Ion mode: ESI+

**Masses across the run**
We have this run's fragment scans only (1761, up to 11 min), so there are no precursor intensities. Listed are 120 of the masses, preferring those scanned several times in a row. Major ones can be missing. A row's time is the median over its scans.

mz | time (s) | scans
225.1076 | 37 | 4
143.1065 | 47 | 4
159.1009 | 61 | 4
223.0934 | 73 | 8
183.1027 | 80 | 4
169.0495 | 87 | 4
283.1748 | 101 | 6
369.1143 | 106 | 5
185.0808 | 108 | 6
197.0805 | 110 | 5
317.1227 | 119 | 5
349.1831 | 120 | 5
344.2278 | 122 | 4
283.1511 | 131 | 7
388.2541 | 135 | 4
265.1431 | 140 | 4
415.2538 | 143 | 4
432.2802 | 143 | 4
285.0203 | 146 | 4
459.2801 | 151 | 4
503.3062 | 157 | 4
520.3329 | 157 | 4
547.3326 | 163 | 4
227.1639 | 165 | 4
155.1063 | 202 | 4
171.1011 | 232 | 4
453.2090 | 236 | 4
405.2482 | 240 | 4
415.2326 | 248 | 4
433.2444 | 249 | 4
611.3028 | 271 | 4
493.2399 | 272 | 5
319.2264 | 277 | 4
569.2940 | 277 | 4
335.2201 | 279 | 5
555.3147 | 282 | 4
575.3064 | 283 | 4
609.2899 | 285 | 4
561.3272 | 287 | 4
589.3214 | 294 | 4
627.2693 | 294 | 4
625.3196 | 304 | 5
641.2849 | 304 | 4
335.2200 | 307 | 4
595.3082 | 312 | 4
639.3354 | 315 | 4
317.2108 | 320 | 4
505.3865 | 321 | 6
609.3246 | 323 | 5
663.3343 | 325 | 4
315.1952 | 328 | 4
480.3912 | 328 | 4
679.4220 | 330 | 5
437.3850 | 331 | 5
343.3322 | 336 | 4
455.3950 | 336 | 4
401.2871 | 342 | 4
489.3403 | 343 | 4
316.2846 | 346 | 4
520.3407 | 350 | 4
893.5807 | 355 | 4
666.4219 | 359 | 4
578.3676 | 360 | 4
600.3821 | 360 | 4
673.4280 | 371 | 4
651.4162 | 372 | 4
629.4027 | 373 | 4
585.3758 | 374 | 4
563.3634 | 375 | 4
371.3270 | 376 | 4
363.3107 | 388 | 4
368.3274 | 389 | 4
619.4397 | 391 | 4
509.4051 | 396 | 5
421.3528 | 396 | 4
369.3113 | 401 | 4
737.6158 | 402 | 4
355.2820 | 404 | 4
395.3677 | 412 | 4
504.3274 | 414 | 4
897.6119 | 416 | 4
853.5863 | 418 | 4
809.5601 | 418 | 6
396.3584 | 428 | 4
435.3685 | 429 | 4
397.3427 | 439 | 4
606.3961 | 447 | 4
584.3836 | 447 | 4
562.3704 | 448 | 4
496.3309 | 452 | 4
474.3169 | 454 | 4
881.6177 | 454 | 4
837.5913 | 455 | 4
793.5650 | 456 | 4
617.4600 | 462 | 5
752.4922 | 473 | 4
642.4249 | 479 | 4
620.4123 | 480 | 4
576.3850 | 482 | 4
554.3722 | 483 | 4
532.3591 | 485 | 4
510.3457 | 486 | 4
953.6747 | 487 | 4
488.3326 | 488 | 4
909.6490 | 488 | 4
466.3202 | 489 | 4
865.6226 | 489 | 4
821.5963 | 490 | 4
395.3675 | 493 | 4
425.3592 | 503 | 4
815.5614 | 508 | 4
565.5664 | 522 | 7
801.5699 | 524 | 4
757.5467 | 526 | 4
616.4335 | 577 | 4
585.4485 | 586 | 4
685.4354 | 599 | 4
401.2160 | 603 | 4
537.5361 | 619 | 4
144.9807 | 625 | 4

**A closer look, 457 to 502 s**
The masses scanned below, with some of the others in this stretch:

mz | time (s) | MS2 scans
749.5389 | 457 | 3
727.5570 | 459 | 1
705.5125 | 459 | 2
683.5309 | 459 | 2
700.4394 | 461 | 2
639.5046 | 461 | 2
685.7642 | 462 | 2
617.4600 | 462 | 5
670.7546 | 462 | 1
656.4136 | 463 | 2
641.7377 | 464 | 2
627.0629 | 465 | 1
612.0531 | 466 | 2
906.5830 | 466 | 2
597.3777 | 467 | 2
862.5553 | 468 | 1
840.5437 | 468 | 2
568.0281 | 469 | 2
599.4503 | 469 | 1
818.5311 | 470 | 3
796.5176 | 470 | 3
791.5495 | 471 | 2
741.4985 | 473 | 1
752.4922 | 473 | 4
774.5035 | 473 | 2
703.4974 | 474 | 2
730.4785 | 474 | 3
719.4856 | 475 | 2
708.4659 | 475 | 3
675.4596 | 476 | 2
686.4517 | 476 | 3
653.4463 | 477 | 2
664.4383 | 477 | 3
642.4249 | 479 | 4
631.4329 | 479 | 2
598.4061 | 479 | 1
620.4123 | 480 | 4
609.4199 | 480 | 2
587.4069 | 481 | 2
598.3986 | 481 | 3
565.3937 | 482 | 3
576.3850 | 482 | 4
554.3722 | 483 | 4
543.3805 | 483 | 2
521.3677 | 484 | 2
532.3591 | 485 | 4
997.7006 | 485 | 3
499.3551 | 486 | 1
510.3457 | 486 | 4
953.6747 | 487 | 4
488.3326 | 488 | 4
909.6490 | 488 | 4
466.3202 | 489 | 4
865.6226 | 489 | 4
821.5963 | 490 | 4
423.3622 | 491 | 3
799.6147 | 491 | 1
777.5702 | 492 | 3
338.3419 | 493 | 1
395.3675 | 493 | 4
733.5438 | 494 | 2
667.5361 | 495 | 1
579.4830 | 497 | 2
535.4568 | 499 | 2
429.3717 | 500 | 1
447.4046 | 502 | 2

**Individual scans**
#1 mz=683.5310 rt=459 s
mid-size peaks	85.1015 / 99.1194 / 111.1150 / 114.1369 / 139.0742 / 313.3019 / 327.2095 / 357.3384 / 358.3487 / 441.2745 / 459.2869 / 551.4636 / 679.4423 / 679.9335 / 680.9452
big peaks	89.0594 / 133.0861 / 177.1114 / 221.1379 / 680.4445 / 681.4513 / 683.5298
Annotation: Ion C36H75O11+, likely [M+H]+ of C36H74O11; structure open.

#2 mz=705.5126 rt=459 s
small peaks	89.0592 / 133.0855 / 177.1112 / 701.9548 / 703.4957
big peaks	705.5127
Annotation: Comes out with scan 1, and together they fit one molecule, C36H74O11, as [M+H]+ there and [M+Na]+ here. The ion is then C36H74NaO11+.
Peaks:
  89.0592: C4H9O2+
  133.0855: C6H13O3+
  705.5127: C36H74NaO11+ (precursor)

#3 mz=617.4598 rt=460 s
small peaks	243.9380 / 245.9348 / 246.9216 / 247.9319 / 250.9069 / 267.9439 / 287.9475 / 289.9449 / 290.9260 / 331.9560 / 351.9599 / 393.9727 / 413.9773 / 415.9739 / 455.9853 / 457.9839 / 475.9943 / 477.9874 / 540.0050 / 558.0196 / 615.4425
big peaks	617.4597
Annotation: Best ion formula, uncertain: C32H66NaO9+. This ion alone may not settle the call.

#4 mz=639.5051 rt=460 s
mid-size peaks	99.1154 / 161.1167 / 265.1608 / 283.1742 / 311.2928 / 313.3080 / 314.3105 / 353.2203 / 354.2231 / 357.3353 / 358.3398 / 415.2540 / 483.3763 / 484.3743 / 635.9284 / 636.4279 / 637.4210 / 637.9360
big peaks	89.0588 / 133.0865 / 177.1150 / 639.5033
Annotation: Best ion formula, uncertain: C34H71O10+.
Candidates for C34H70O10 [M+H]+, with the chance of each:
  CCCCCCCCCCCCCCCCOCCOCCOCCOCCOCCOCCOCCOCCOCCO (0.20)
  CC(C)(C)OCCCCCCCCCCCCCCOCCOCCOCCOCCOCCOCCOCCOCCO (0.04)
  other (0.76)
Peaks:
  161.1167: C8H17O3+
  283.1742: C12H27O7+
  311.2928: C20H39O2+
  357.3353: C22H45O3+
  415.2540: C18H39O10+
  639.5033: C34H71O10+ (precursor)

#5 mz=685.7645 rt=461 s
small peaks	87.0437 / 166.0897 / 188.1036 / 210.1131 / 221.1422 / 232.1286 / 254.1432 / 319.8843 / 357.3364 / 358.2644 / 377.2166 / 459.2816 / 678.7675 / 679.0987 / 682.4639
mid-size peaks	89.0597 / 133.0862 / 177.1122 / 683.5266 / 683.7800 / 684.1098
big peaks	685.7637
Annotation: Low-mass fragments fit 133.0862 C6H13O3+, 89.0597 C4H9O2+, 87.0437 C4H7O2+. Often a marker: 133.0862 (polyethylene glycol unit), 89.0597 (polyethylene glycol unit); isomers are possible.

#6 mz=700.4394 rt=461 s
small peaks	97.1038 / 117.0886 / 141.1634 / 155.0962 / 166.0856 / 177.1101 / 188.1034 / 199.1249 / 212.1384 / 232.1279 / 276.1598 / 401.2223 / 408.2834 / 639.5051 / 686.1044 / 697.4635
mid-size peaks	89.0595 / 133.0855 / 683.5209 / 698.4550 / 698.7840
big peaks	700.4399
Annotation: Low-mass fragments fit 141.1634 C10H21+, 133.0855 C6H13O3+, 89.0595 C4H9O2+. Often a marker: 133.0855 (polyethylene glycol unit), 89.0595 (polyethylene glycol unit); isomers are possible.

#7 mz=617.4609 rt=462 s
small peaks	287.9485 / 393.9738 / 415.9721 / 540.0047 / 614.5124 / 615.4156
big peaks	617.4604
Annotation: Best ion formula, uncertain: C32H66NaO9+. This ion alone may not settle the call.

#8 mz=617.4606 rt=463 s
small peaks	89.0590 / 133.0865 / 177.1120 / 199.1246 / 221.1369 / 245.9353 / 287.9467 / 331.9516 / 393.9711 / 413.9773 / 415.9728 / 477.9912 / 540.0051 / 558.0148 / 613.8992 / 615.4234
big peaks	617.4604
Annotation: Ion formula C32H66NaO9+; adduct and structure open. This ion alone may not settle the call.

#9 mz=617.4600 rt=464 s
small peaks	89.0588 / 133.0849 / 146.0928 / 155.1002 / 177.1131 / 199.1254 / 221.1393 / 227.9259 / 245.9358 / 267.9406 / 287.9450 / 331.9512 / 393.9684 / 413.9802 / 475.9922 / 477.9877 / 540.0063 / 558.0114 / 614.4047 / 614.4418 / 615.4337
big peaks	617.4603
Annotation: Best ion formula, uncertain: C32H66NaO9+. This ion alone may not settle the call.

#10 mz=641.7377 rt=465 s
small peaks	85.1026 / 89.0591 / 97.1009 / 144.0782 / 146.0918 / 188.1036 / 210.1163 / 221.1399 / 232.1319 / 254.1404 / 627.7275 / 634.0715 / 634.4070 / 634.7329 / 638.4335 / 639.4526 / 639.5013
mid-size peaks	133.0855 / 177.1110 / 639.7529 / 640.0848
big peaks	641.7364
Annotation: Low-mass fragments fit 146.0918 C5H12N3O2+, 133.0855 C6H13O3+, 97.1009 C7H13+, 89.0591 C4H9O2+. Often a marker: 133.0855 (polyethylene glycol unit), 89.0591 (polyethylene glycol unit); isomers are possible.

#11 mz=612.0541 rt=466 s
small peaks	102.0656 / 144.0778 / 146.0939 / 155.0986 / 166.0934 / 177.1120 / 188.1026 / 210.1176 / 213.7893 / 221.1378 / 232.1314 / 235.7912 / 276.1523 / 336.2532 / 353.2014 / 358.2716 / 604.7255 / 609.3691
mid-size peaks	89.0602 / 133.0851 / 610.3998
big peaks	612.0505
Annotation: Low-mass fragments fit 102.0656 C3H8N3O+, 89.0602 C4H9O2+. Often a marker: 89.0602 (polyethylene glycol unit); isomers are possible.

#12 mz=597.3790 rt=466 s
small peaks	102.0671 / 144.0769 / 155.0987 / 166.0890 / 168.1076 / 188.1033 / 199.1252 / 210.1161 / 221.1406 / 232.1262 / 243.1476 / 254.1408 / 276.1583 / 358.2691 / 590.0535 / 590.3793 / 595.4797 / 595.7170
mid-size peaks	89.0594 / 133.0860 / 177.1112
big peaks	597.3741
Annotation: Low-mass fragments fit 133.0860 C6H13O3+, 89.0594 C4H9O2+. Often a marker: 133.0860 (polyethylene glycol unit), 89.0594 (polyethylene glycol unit); isomers are possible.

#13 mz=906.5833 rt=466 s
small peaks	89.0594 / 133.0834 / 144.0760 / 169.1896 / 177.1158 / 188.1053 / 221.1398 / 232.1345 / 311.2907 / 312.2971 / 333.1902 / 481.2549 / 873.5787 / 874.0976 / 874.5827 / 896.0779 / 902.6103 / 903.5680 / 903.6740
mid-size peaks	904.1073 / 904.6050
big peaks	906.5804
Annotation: Low-mass fragments fit 144.0760 C5H10N3O2+, 89.0594 C4H9O2+. Often a marker: 89.0594 (polyethylene glycol unit); isomers are possible.

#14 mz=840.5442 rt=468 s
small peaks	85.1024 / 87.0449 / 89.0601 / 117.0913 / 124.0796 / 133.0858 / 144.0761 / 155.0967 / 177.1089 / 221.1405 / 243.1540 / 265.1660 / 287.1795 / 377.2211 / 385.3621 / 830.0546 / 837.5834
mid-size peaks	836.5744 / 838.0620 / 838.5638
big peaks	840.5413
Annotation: Low-mass fragments fit 144.0761 C5H10N3O2+, 133.0858 C6H13O3+, 117.0913 C6H13O2+, 89.0601 C4H9O2+. Often a marker: 133.0858 (polyethylene glycol unit), 89.0601 (polyethylene glycol unit); isomers are possible.

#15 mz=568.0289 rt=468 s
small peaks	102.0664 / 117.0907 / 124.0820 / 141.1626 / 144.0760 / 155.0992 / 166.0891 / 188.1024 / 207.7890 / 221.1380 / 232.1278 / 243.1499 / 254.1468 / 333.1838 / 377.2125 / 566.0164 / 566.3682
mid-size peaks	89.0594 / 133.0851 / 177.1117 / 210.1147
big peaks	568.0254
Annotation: Low-mass fragments fit 144.0760 C5H10N3O2+, 117.0907 C6H13O2+, 89.0594 C4H9O2+. Often a marker: 89.0594 (polyethylene glycol unit); isomers are possible.

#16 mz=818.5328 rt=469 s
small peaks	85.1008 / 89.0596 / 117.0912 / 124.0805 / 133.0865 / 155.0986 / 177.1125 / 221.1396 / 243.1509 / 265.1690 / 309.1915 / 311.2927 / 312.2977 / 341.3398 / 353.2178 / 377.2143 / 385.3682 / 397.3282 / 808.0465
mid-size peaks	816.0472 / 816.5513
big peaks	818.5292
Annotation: Best ion formula, uncertain: C46H77NO9P+. This scan alone may not settle the call.

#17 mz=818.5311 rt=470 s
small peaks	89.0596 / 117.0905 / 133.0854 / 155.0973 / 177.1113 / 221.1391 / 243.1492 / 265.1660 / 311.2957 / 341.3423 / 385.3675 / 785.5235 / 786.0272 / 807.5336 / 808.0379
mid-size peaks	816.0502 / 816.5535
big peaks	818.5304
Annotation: Best ion formula, uncertain: C46H77NO9P+. This scan alone may not settle the call.

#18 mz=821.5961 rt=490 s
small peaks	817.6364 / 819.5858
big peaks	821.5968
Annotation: Best ion formula, uncertain: C42H86NaO13+. This ion alone may not settle the call.

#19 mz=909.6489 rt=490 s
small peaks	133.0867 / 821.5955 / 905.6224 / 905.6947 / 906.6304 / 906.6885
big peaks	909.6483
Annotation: Best ion formula, uncertain: C46H94NaO15+. This ion alone may not settle the call.

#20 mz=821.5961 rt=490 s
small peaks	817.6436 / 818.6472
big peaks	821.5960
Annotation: Best ion formula, uncertain: C42H86NaO13+. This ion alone may not settle the call.

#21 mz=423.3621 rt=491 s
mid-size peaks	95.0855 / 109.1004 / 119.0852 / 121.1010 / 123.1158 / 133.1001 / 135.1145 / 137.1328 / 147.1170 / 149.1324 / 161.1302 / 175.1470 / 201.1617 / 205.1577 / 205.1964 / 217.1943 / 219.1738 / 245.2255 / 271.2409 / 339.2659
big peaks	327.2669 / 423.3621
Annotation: Ion C30H47O+, likely [M+H]+ of C30H46O; structure open.
Peaks:
  95.0855: C7H11+
  109.1004: C8H13+
  119.0852: C9H11+
  121.1010: C9H13+
  123.1158: C9H15+
  133.1001: C10H13+
  137.1328: C10H17+
  147.1170: C11H15+
  149.1324: C11H17+
  175.1470: C13H19+
  205.1577: C14H21O+
  217.1943: C16H25+
  219.1738: C15H23O+
  245.2255: C18H29+ (loss of C12H18O)
  271.2409: C20H31+ (loss of C10H16O)
  327.2669: C23H35O+ (loss of C7H12)
  423.3621: C30H47O+ (precursor)

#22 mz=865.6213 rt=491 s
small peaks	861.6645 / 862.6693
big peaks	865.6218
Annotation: Best ion formula, uncertain: C44H90NaO14+. This ion alone may not settle the call.

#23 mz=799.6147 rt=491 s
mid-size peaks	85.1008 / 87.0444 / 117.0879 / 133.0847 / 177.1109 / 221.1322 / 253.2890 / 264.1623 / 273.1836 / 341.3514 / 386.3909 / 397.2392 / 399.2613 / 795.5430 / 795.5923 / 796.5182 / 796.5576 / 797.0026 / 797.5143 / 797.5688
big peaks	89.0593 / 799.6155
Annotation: Ion C42H87O13+, likely [M+H]+ of C42H86O13; structure open.

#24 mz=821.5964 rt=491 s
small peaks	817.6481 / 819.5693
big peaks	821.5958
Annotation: Comes out with scan 23, and the two masses fit one molecule, C42H86O13, as [M+H]+ there and [M+Na]+ here. That would make the ion C42H86NaO13+.

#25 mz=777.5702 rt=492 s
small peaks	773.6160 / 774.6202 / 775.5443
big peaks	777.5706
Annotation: Best ion formula, uncertain: C40H82NaO12+. This ion alone may not settle the call.

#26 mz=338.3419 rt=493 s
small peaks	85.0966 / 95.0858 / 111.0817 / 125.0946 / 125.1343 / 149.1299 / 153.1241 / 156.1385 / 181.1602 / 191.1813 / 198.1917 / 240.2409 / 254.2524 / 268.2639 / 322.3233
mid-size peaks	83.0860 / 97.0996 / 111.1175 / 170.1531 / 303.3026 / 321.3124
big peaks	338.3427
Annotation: Ion formula C22H44NO+; adduct and structure open.

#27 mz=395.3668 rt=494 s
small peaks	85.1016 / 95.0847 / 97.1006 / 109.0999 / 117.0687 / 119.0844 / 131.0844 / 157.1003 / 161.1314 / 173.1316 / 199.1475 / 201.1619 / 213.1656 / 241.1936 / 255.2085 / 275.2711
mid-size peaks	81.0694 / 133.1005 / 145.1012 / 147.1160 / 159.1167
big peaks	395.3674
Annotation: Best ion formula, uncertain: C29H47+.
Candidates, with the chance of each:
  Ikshusterol, CCC(CCC(C)C1CCC2C3C(O)C=C4CC(O)CCC4(C)C3CCC12C)C(C)C as [M+H-2H2O]+ (0.19)
  Stigmast-4-ene-3,6-diol, CCC(CCC(C)C1CCC2C3CC(O)C4=CC(O)CCC4(C)C3CCC12C)C(C)C as [M+H-2H2O]+ (0.04)
  CCC(CCC(C)C1CCC2C3C=CC4=CC=CCC4(C)C3CCC12C)C(C)C as [M+H]+ (0.04)
  other (0.73)
Peaks:
  81.0694: C6H9+
  85.1016: C6H13+
  95.0847: C7H11+
  97.1006: C7H13+
  117.0687: C9H9+
  119.0844: C9H11+
  131.0844: C10H11+
  133.1005: C10H13+
  145.1012: C11H13+
  147.1160: C11H15+
  157.1003: C12H13+
  159.1167: C12H15+
  161.1314: C12H17+
  173.1316: C13H17+
  199.1475: C15H19+ (loss of C14H28)
  241.1936: C18H25+ (loss of C11H22)
  395.3674: C29H47+ (precursor)

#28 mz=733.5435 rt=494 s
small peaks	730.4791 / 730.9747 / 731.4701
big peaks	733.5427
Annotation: Best ion formula, uncertain: C38H78NaO11+. This ion alone may not settle the call.

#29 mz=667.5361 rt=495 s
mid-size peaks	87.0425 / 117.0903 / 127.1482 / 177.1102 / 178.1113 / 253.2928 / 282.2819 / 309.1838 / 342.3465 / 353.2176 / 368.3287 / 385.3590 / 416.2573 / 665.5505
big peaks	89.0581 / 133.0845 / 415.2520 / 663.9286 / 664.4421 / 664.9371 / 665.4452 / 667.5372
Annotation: Best ion formula, uncertain: C36H75O10+. Much of the strong signal is not assigned to this ion.

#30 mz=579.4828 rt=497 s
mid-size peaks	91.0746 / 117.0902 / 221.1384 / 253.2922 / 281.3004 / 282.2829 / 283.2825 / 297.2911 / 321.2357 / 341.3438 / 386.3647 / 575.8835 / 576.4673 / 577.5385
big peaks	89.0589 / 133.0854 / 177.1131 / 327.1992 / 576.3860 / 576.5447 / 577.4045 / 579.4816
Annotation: Ion C32H67O8+, likely [M+H]+ of C32H66O8; structure open.

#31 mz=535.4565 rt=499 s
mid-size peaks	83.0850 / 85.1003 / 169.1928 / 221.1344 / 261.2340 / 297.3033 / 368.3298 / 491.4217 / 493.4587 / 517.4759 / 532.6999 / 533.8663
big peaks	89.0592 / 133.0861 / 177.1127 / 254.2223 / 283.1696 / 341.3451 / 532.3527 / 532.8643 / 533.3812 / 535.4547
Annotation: Best ion formula, uncertain: C30H63O7+. This scan alone may not settle the call.

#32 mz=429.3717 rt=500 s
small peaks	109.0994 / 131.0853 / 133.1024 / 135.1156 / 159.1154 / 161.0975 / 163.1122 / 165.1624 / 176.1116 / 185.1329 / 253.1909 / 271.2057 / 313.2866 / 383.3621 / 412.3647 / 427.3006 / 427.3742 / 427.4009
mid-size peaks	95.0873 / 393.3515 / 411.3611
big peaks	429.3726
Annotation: Ion formula C29H49O2+; adduct and structure open.

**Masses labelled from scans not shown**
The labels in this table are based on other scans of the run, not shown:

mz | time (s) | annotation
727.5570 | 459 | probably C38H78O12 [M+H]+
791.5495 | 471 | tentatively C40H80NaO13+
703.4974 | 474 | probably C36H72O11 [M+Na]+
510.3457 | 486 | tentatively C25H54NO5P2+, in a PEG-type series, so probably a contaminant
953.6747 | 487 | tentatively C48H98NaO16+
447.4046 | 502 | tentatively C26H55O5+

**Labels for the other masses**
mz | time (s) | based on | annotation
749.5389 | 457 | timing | probably [M+Na]+ of the molecule that gives 727.5570 (C38H78O12)
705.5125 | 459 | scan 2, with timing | probably [M+Na]+ of the molecule that gives 683.5309 (C36H74O11)
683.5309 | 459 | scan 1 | probably C36H74O11 [M+H]+
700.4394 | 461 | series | likely an ethoxylated polymer, in a series with steps of C2H4O
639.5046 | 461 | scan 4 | tentatively C34H71O10+
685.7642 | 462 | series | likely an ethoxylated polymer, in a series with steps of C2H4O
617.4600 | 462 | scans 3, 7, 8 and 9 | tentatively C32H66NaO9+
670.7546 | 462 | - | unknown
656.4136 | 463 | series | likely an ethoxylated polymer, in a series with steps of C2H4O
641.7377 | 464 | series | likely an ethoxylated polymer, in a series with steps of C2H4O
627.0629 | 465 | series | likely an ethoxylated polymer, in a series with steps of C2H4O
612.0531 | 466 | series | likely an ethoxylated polymer, in a series with steps of C2H4O
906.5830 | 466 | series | likely an ethoxylated polymer, in a series with steps of C2H4O
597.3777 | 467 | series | likely an ethoxylated polymer, in a series with steps of C2H4O
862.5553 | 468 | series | likely an ethoxylated polymer, in a series with steps of C2H4O
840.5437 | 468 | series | likely an ethoxylated polymer, in a series with steps of C2H4O
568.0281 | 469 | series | likely an ethoxylated polymer, in a series with steps of C2H4O
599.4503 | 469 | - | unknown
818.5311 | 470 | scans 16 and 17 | tentatively C46H77NO9P+, in a PEG-type series, so probably a contaminant
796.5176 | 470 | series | likely an ethoxylated polymer, in a series with steps of C2H4O
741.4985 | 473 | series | likely an ethoxylated polymer, in a series with steps of C2H4O
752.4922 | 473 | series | likely an ethoxylated polymer, in a series with steps of C2H4O
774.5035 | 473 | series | likely an ethoxylated polymer, in a series with steps of C2H4O
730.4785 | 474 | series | likely an ethoxylated polymer, in a series with steps of C2H4O
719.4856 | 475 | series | likely an ethoxylated polymer, in a series with steps of C2H4O
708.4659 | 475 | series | likely an ethoxylated polymer, in a series with steps of C2H4O
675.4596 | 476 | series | likely an ethoxylated polymer, in a series with steps of C2H4O
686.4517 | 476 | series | likely an ethoxylated polymer, in a series with steps of C2H4O
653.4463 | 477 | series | likely an ethoxylated polymer, in a series with steps of C2H4O
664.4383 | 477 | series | likely an ethoxylated polymer, in a series with steps of C2H4O
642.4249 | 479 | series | likely an ethoxylated polymer, in a series with steps of C2H4O
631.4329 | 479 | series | likely an ethoxylated polymer, in a series with steps of C2H4O
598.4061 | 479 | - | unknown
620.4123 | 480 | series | likely an ethoxylated polymer, in a series with steps of C2H4O
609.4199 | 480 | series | likely an ethoxylated polymer, in a series with steps of C2H4O
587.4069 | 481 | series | likely an ethoxylated polymer, in a series with steps of C2H4O
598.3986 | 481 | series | likely an ethoxylated polymer, in a series with steps of C2H4O
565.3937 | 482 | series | likely an ethoxylated polymer, in a series with steps of C2H4O
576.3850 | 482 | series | likely an ethoxylated polymer, in a series with steps of C2H4O
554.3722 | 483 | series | likely an ethoxylated polymer, in a series with steps of C2H4O
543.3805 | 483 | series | likely an ethoxylated polymer, in a series with steps of C2H4O
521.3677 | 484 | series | likely an ethoxylated polymer, in a series with steps of C2H4O
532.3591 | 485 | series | likely an ethoxylated polymer, in a series with steps of C2H4O
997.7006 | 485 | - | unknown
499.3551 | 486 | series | likely an ethoxylated polymer, in a series with steps of C2H4O
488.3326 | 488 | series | likely an ethoxylated polymer, in a series with steps of C2H4O
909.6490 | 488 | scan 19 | tentatively C46H94NaO15+
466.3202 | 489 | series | likely an ethoxylated polymer, in a series with steps of C2H4O
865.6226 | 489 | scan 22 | tentatively C44H90NaO14+
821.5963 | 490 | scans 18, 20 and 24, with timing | probably [M+Na]+ of the molecule that gives 799.6147 (C42H86O13)
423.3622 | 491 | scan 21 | probably C30H46O [M+H]+
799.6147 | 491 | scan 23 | probably C42H86O13 [M+H]+
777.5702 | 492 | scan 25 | tentatively C40H82NaO12+
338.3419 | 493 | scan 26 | probably C22H44NO+
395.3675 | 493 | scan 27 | tentatively C29H47+
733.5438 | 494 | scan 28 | tentatively C38H78NaO11+
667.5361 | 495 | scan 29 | tentatively C36H75O10+ (the spectrum may be mixed)
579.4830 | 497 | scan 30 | probably C32H66O8 [M+H]+
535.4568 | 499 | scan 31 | tentatively C30H63O7+
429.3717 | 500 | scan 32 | probably C29H49O2+

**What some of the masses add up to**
- At 459 s, 2 masses probably come from one molecule, C38H78O12: 727.5570 [M+H]+ and 749.5389 [M+Na]+.
- At 459 s, 2 masses probably come from one molecule, C36H74O11: 683.5309 [M+H]+ and 705.5125 [M+Na]+.
- At 491 s, 2 masses probably come from one molecule, C42H86O13: 799.6147 [M+H]+ and 821.5963 [M+Na]+.